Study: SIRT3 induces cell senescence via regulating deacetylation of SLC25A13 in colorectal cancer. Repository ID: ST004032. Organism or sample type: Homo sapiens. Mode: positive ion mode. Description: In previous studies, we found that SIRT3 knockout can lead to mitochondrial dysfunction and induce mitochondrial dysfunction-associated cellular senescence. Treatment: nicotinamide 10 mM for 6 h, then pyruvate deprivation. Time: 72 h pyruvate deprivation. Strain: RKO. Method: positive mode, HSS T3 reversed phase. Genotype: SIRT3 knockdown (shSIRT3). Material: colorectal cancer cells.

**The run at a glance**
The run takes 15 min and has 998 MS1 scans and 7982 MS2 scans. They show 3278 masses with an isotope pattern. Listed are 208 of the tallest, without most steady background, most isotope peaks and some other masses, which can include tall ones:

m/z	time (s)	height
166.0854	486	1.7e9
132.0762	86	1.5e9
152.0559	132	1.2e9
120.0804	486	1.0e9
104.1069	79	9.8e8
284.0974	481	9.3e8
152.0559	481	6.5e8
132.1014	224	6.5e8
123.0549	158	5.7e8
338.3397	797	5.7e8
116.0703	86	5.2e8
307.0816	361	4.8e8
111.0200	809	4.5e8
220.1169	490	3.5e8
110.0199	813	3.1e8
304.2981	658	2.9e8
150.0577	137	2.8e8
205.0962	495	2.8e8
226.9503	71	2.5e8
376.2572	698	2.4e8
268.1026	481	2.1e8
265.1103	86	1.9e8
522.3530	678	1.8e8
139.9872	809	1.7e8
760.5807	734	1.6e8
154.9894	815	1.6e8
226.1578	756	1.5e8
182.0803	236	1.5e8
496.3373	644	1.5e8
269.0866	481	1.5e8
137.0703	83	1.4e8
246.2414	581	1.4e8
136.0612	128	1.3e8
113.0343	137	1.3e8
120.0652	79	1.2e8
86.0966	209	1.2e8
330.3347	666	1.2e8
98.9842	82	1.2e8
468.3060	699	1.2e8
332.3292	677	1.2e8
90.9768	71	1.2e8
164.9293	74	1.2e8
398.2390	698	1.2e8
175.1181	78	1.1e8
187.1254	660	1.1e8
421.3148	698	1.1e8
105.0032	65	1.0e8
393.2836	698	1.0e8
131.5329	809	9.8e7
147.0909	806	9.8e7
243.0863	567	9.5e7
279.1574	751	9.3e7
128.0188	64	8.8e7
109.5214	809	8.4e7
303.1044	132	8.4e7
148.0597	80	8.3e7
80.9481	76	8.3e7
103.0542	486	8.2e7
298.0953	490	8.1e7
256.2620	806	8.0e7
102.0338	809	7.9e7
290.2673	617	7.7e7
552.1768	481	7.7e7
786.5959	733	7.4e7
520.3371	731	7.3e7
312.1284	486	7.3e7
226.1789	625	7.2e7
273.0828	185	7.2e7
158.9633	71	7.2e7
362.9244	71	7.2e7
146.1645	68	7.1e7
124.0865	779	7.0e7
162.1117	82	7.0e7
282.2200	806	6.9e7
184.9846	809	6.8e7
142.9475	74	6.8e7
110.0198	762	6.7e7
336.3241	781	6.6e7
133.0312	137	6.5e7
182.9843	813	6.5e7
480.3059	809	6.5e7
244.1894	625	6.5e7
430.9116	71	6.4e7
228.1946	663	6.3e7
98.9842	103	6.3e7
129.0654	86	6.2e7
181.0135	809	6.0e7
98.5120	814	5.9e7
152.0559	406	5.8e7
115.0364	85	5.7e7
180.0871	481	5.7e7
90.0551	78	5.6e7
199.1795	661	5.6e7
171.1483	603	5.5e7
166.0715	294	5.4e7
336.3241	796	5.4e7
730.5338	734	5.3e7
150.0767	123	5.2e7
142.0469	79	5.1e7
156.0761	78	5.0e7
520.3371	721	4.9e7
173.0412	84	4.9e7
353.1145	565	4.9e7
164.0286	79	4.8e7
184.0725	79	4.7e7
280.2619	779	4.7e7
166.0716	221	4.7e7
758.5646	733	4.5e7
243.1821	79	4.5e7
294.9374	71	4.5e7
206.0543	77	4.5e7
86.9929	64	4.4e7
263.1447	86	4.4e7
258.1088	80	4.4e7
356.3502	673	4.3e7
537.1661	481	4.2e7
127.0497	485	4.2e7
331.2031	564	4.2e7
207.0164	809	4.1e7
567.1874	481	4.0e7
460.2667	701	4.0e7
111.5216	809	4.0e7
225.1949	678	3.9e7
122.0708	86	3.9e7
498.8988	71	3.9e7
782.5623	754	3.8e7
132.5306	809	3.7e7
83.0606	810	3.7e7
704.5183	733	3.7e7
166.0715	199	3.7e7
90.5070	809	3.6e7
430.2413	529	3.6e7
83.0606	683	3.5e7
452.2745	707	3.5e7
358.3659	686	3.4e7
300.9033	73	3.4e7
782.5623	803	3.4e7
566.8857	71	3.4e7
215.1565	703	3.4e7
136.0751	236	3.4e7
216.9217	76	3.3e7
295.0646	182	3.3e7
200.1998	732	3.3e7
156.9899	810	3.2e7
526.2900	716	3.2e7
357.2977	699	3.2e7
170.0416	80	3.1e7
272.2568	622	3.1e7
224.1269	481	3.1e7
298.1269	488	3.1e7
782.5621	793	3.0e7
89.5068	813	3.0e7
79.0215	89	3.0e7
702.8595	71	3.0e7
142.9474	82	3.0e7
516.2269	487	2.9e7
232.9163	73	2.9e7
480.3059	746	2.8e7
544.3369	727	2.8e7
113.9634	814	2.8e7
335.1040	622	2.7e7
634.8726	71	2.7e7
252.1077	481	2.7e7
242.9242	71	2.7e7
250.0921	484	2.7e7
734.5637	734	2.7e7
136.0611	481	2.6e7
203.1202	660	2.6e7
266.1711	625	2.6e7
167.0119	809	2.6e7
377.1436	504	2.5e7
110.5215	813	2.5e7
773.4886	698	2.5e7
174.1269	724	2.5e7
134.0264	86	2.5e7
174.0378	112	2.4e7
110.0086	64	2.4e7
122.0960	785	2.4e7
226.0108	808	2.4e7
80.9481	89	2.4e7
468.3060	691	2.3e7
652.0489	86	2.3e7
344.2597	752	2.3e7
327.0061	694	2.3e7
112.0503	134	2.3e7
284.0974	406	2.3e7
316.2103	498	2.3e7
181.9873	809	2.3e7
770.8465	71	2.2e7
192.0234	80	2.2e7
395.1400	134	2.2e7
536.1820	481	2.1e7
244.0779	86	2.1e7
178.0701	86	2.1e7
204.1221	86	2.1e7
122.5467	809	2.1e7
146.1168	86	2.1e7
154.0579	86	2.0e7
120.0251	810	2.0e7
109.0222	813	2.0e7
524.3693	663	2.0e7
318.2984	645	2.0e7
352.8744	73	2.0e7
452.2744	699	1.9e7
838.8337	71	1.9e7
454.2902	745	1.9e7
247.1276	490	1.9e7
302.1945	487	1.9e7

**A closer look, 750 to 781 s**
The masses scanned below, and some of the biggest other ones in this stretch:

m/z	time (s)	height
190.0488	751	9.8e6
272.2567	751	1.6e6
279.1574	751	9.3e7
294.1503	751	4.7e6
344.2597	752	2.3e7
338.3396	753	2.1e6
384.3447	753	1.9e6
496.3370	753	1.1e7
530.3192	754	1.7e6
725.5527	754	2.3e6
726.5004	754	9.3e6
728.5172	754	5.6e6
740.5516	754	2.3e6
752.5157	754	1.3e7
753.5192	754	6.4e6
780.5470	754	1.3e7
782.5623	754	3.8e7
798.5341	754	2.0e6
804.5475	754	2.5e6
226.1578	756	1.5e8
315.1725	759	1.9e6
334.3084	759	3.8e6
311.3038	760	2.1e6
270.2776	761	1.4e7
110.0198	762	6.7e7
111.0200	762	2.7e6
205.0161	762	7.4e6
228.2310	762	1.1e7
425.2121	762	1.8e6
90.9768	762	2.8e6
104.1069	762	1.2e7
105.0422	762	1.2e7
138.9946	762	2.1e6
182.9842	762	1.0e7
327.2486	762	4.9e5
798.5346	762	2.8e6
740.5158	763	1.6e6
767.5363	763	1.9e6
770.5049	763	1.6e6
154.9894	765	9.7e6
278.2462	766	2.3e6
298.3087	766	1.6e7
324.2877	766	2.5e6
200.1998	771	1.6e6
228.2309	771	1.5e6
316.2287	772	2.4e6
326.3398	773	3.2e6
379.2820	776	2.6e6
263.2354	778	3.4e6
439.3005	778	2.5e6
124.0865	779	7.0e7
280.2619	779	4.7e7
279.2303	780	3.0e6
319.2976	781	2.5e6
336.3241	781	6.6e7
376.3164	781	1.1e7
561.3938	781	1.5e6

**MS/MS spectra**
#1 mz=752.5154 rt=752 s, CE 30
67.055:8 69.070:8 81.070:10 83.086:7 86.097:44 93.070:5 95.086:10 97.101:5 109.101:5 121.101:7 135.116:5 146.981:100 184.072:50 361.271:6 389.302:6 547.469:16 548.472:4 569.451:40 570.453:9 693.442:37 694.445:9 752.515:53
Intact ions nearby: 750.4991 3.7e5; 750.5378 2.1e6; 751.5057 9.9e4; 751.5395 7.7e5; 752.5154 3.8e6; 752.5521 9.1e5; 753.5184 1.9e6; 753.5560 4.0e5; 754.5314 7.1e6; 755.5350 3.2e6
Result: Ion formula C40H76NNaO8P+; adduct and structure open. Class: Glycerophospholipids.
Peak formulas, by exact mass: m/z 752.515 C40H76NNaO8P+ precursor; m/z 547.469 C33H64NaO4+; m/z 389.302 C23H42NaO3+; m/z 361.271 C21H38NaO3+; m/z 146.981 C2H5NaO4P+; m/z 135.116 C10H15+; m/z 121.101 C9H13+; m/z 109.101 C8H13+; m/z 97.101 C7H13+; m/z 95.086 C7H11+; m/z 93.070 C7H9+; m/z 86.097 C5H12N+; m/z 83.086 C6H11+; m/z 81.070 C6H9+; m/z 69.070 C5H9+; m/z 67.055 C5H7+

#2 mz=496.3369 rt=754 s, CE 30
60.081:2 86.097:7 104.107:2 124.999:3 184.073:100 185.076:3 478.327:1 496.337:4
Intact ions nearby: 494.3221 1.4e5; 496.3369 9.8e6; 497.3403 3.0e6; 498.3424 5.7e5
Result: Ion formula C24H51NO7P+; adduct and structure open.
Peak formulas, by exact mass: m/z 496.337 C24H51NO7P+ precursor; m/z 184.073 C5H15NO4P+; m/z 86.097 C5H12N+

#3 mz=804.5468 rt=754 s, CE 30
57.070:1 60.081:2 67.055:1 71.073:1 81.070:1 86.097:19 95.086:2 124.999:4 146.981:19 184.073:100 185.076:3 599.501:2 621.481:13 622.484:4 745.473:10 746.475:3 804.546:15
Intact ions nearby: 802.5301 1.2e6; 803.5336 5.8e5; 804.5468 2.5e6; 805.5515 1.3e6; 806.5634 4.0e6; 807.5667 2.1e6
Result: Lipid PC 38:7 (C46H78NO8P, [M+H]+); chains and positions are not fixed.
Peak formulas, by exact mass: m/z 804.546 C46H79NO8P+ precursor; m/z 184.073 C5H15NO4P+; m/z 86.097 C5H12N+

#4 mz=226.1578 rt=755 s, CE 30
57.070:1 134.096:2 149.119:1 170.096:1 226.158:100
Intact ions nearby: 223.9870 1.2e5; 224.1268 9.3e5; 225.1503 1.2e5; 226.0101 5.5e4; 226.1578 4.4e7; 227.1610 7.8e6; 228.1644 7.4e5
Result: Ion formula C16H20N+; adduct and structure open. Class: Benzene and substituted derivatives.
Peak formulas, by exact mass: m/z 226.158 C16H20N+ precursor; m/z 170.096 C12H12N+ loss of C4H8; m/z 149.119 C10H15N+•; m/z 134.096 C9H12N+ loss of C7H8; m/z 57.070 C4H9+

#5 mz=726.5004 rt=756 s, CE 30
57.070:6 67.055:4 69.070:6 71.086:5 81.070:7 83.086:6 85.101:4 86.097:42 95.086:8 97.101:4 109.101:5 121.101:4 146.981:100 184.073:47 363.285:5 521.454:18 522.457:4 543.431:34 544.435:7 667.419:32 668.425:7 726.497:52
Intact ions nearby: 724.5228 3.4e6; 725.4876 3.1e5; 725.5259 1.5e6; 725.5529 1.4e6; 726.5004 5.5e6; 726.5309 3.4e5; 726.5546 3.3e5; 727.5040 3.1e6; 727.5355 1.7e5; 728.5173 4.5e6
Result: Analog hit: PC 34:1 | [M+Na]+ | delta -56.0626 | -C4H8. So [M+Na]+ of C38H74NO8P. Probably C4H8 fewer (shorter chain); the site is not known. The formula is firmer than the structure.
Peak formulas, by exact mass: m/z 726.497 C38H74NNaO8P+ precursor; m/z 146.981 C2H5NaO4P+; m/z 121.101 C9H13+; m/z 109.101 C8H13+; m/z 97.101 C7H13+; m/z 95.086 C7H11+; m/z 86.097 C5H12N+; m/z 83.086 C6H11+; m/z 81.070 C6H9+; m/z 71.086 C5H11+; m/z 67.055 C5H7+

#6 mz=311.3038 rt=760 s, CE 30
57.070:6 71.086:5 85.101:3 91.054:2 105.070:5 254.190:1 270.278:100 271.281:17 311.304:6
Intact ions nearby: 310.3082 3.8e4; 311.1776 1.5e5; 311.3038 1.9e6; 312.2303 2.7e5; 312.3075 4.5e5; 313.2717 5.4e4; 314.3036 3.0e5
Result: Ion formula probably C19H39N2O+. This ion alone may not settle the call.
Peak formulas, by exact mass: m/z 311.304 C19H39N2O+ precursor; m/z 270.278 C17H36NO+ loss of C2H3N; m/z 105.070 C8H9+; m/z 71.086 C5H11+; m/z 57.070 C4H9+

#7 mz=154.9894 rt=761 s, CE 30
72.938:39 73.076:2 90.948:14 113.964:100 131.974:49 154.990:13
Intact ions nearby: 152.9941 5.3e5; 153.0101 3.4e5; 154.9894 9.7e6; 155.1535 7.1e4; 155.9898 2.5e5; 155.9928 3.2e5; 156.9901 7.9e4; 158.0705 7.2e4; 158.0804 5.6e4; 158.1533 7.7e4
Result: Likely inorganic or metal-containing ion.

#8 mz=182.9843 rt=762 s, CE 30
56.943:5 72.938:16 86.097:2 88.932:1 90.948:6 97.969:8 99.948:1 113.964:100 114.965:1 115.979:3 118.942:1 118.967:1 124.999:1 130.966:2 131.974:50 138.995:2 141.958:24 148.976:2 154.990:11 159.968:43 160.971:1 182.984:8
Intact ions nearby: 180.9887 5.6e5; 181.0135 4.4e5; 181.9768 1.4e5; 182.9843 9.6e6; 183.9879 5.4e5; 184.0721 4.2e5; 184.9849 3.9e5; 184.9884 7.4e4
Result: Likely inorganic or metal-containing ion.

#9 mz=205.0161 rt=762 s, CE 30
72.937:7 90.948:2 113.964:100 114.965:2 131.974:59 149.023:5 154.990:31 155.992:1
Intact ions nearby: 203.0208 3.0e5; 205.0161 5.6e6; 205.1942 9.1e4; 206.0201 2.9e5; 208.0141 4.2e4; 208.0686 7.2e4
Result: Likely inorganic or metal-containing ion.

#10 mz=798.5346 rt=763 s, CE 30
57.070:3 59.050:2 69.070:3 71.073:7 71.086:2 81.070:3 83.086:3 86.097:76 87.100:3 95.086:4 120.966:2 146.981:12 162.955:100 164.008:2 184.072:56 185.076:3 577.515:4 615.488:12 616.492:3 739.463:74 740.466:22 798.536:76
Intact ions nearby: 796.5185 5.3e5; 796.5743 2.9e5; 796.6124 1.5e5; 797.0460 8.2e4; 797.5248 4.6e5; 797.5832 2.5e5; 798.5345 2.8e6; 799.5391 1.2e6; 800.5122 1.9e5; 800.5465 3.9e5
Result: Likely formula C42H82NO8P ([M+K]+, ion C42H82KNO8P+). Class: Glycerophospholipids.
Peak formulas, by exact mass: m/z 798.536 C42H82KNO8P+ precursor; m/z 162.955 C2H5KO4P+; m/z 86.097 C5H12N+

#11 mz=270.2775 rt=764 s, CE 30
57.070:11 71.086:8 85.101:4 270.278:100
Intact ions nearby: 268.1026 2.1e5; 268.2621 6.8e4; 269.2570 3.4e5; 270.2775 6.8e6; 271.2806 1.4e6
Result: Ion formula C17H36NO+; adduct and structure open.
Peak formulas, by exact mass: m/z 270.278 C17H36NO+ precursor; m/z 85.101 C6H13+; m/z 71.086 C5H11+; m/z 57.070 C4H9+

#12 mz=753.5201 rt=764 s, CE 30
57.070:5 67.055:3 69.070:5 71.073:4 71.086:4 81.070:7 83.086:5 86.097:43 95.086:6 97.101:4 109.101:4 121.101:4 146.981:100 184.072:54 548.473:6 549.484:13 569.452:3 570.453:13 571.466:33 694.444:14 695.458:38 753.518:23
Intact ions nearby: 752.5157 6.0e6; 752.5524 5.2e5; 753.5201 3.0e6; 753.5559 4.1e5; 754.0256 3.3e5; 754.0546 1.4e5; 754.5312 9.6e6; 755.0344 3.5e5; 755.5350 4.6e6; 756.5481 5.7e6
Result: Likely the lipid PC 32:2 (C40H76NO8P, [M+Na]+). The selected precursor is its M+1 isotope peak.

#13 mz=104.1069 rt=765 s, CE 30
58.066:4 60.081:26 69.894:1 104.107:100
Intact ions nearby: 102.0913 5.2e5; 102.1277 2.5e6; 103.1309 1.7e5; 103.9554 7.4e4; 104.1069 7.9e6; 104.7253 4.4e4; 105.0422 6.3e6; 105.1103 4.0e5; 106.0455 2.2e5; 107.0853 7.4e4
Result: Likely Choline, C[N+](C)(C)CCO (C5H14NO, [M]+). Class: Organonitrogen compounds. This scan alone may not settle the call.
Chance of each structure for C5H14NO [M]+: Choline, C[N+](C)(C)CCO (0.87); other (0.13)
Peak formulas, by exact mass: m/z 104.107 C5H14NO+ precursor; m/z 60.081 C3H10N+ protonated trimethylamine; m/z 58.066 C3H8N+ dimethyliminium

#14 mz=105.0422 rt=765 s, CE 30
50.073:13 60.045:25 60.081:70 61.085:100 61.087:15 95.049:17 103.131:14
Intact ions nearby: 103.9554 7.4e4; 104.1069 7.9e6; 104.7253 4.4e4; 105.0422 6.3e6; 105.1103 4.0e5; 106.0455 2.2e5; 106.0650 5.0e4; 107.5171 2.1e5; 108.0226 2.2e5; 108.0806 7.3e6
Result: By mass alone: 60.045 C2H6NO+. No confident formula. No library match.

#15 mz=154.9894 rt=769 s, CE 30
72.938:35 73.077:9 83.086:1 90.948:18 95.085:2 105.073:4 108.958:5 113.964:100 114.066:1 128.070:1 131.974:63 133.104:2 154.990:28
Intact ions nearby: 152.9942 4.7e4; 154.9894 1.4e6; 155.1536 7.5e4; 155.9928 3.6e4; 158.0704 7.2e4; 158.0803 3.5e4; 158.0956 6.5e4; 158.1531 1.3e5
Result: Likely inorganic or metal-containing ion.

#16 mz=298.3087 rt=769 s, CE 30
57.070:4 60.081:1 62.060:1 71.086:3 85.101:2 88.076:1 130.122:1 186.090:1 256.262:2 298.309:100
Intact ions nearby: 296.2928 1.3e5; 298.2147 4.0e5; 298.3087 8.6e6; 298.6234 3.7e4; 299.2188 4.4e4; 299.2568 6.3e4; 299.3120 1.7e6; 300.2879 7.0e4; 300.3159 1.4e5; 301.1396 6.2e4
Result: Likely formula C19H39NO ([M+H]+, ion C19H40NO+).
Peak formulas, by exact mass: m/z 298.309 C19H40NO+ precursor; m/z 256.262 C16H34NO+ loss of C3H6; m/z 130.122 C7H16NO+; m/z 88.076 C4H10NO+; m/z 85.101 C6H13+; m/z 71.086 C5H11+; m/z 62.060 C2H8NO+; m/z 60.081 C3H10N+; m/z 57.070 C4H9+

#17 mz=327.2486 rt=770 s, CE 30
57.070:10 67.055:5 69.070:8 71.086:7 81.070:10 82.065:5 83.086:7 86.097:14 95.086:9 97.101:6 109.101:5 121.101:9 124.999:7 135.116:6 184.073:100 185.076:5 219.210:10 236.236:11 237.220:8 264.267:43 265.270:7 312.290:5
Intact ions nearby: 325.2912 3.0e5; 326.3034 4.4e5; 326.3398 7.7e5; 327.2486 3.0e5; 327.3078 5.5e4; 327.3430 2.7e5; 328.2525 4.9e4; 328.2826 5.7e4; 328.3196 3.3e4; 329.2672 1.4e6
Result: By mass alone: 121.101 C9H13+, 97.101 C7H13+, 95.086 C7H11+, 86.097 C5H12N+, 83.086 C6H11+, 82.065 C5H8N+, 81.070 C6H9+, 71.086 C5H11+. No confident formula. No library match. The spectrum may be mixed.

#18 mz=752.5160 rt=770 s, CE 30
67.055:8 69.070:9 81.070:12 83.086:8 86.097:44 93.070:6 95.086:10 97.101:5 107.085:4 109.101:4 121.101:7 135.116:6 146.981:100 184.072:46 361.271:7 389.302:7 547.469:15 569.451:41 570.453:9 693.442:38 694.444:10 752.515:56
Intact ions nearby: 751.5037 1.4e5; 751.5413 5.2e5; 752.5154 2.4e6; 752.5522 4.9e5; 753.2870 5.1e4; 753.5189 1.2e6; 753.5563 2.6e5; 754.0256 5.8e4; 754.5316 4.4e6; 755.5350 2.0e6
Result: Likely formula C40H76NO8P ([M+Na]+, ion C40H76NNaO8P+).
Peak formulas, by exact mass: m/z 752.515 C40H76NNaO8P+ precursor; m/z 547.469 C33H64NaO4+; m/z 389.302 C23H42NaO3+; m/z 361.271 C21H38NaO3+; m/z 146.981 C2H5NaO4P+; m/z 135.116 C10H15+; m/z 121.101 C9H13+; m/z 107.085 C8H11+; m/z 97.101 C7H13+; m/z 95.086 C7H11+; m/z 93.070 C7H9+; m/z 86.097 C5H12N+; m/z 83.086 C6H11+; m/z 81.070 C6H9+; m/z 69.070 C5H9+; m/z 67.055 C5H7+

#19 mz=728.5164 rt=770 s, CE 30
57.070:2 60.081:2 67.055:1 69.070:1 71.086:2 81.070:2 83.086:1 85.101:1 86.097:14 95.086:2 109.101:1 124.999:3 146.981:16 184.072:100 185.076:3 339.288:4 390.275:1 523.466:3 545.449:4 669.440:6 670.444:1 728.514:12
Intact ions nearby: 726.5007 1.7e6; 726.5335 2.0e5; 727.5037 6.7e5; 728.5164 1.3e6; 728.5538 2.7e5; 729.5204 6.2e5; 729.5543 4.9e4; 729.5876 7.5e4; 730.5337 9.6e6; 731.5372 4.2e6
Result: Ion formula probably C38H76NNaO8P+.
Peak formulas, by exact mass: m/z 728.514 C38H76NNaO8P+ precursor; m/z 146.981 C2H5NaO4P+; m/z 86.097 C5H12N+

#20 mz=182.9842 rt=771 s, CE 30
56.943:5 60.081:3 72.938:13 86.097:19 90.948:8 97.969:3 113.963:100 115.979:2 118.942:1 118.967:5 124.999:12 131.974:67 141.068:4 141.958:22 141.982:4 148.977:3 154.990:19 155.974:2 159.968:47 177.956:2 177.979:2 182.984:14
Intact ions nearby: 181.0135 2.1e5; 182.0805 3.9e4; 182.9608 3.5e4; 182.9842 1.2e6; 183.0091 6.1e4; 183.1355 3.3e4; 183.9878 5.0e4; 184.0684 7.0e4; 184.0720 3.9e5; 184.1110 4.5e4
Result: Likely inorganic or metal-containing ion.

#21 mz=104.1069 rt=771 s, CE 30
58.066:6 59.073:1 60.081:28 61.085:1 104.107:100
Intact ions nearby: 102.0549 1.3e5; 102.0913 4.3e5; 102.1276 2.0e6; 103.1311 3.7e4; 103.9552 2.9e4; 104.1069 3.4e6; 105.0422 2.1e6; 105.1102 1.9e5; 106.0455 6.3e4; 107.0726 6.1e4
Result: Tentatively Choline, C[N+](C)(C)CCO or a related isomer (C5H14NO, [M]+). Class: Organonitrogen compounds.
Chance of each structure for C5H14NO [M]+: Choline, C[N+](C)(C)CCO (0.47); other (0.53)
Peak formulas, by exact mass: m/z 104.107 C5H14NO+ precursor; m/z 60.081 C3H10N+ loss of C2H4O; m/z 58.066 C3H8N+ loss of C2H6O

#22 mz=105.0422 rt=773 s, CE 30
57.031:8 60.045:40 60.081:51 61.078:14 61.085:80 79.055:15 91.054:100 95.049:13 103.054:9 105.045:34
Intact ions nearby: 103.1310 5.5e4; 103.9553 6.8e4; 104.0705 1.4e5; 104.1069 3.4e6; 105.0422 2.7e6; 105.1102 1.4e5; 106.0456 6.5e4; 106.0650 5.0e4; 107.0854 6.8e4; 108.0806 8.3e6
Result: Ion formula probably C4H6N2Na+. This ion alone may not settle the call.

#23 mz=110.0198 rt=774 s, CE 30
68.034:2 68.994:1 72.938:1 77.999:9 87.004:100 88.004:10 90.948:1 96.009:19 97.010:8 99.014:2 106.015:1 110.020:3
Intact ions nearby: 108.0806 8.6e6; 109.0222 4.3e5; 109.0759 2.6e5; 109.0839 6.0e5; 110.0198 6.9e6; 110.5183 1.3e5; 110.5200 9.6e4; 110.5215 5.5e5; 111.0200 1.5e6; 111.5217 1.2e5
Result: Likely inorganic or metal-containing ion. This scan alone may not settle the call.

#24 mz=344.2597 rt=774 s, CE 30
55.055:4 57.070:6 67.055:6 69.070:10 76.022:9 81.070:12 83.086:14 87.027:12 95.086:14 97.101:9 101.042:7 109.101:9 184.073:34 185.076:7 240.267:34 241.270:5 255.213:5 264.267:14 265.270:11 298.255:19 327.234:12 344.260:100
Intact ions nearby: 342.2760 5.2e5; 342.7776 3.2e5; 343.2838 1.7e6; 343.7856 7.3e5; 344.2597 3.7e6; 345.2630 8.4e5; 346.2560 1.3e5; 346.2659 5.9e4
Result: Losses from the precursor: NH3 to 327.234, CH2O2 to 298.255. By mass alone: 109.101 C8H13+, 97.101 C7H13+, 95.086 C7H11+, 83.086 C6H11+, 81.070 C6H9+, 69.070 C5H9+, 67.055 C5H7+. No confident formula. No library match.

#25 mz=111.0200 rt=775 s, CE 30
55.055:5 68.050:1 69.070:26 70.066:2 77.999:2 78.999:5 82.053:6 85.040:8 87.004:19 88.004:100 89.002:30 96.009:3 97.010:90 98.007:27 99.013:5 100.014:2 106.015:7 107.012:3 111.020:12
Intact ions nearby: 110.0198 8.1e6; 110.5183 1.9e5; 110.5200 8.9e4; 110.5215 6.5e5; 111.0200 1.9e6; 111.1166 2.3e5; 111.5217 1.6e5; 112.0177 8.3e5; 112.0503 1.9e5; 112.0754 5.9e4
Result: No confident formula. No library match.

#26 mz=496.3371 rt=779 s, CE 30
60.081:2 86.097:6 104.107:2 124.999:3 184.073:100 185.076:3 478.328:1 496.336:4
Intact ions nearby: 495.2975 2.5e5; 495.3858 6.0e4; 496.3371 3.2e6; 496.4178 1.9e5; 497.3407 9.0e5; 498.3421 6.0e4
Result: Level 3: LPC 16:0 | C24H50NO7P | [M+H]+.
Peak formulas, by exact mass: m/z 496.336 C24H51NO7P+ precursor; m/z 184.073 C5H15NO4P+; m/z 86.097 C5H12N+

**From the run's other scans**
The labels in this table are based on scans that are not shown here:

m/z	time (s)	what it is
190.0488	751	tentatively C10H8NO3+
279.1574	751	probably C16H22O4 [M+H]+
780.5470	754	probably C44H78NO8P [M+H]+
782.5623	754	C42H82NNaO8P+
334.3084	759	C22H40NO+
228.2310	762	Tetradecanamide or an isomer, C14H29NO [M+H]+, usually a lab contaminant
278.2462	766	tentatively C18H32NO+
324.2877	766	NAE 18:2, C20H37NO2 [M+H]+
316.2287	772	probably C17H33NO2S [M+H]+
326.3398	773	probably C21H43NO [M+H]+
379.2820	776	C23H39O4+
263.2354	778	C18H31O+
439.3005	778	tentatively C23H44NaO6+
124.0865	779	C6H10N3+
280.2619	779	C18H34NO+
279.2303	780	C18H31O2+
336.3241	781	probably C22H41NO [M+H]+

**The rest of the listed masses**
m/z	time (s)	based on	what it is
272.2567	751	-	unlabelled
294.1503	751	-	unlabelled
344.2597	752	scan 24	unlabelled
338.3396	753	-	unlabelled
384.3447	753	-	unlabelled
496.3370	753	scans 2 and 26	LPC 16:0, C24H50NO7P [M+H]+
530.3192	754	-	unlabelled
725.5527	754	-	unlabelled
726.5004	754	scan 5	probably C38H74NO8P [M+Na]+
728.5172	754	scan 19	tentatively C38H76NNaO8P+
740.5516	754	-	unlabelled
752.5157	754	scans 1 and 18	probably C40H76NO8P [M+Na]+
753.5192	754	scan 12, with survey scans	probably an isotope peak of 752.5157
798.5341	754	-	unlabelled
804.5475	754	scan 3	PC 38:7, C46H78NO8P [M+H]+
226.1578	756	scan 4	C16H20N+
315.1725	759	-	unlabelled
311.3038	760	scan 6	tentatively C19H39N2O+
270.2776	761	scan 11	C17H36NO+
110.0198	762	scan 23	probably an inorganic or metal-containing ion
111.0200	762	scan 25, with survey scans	probably an isotope peak of 109.0222
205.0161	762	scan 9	probably an inorganic or metal-containing ion
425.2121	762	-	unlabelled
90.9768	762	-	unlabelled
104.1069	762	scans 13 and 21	likely Choline, C5H14NO [M]+
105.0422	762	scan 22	tentatively C4H6N2Na+
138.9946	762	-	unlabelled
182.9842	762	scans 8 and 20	probably an inorganic or metal-containing ion
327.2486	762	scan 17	unlabelled
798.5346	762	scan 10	probably C42H82NO8P [M+K]+
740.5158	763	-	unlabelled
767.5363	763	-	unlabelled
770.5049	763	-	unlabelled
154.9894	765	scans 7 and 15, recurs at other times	probably an inorganic or metal-containing ion (perhaps background, or a peak's tail)
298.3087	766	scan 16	probably C19H39NO [M+H]+
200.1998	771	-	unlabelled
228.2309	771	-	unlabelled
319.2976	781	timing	probably [M+H-NH3]+ of the molecule that gives 336.3241 (C22H41NO)
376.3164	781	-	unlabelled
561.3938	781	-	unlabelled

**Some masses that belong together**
- At 781 s, 2 masses probably come from one molecule, C22H41NO: 336.3241 [M+H]+ and 319.2976 [M+H-NH3]+.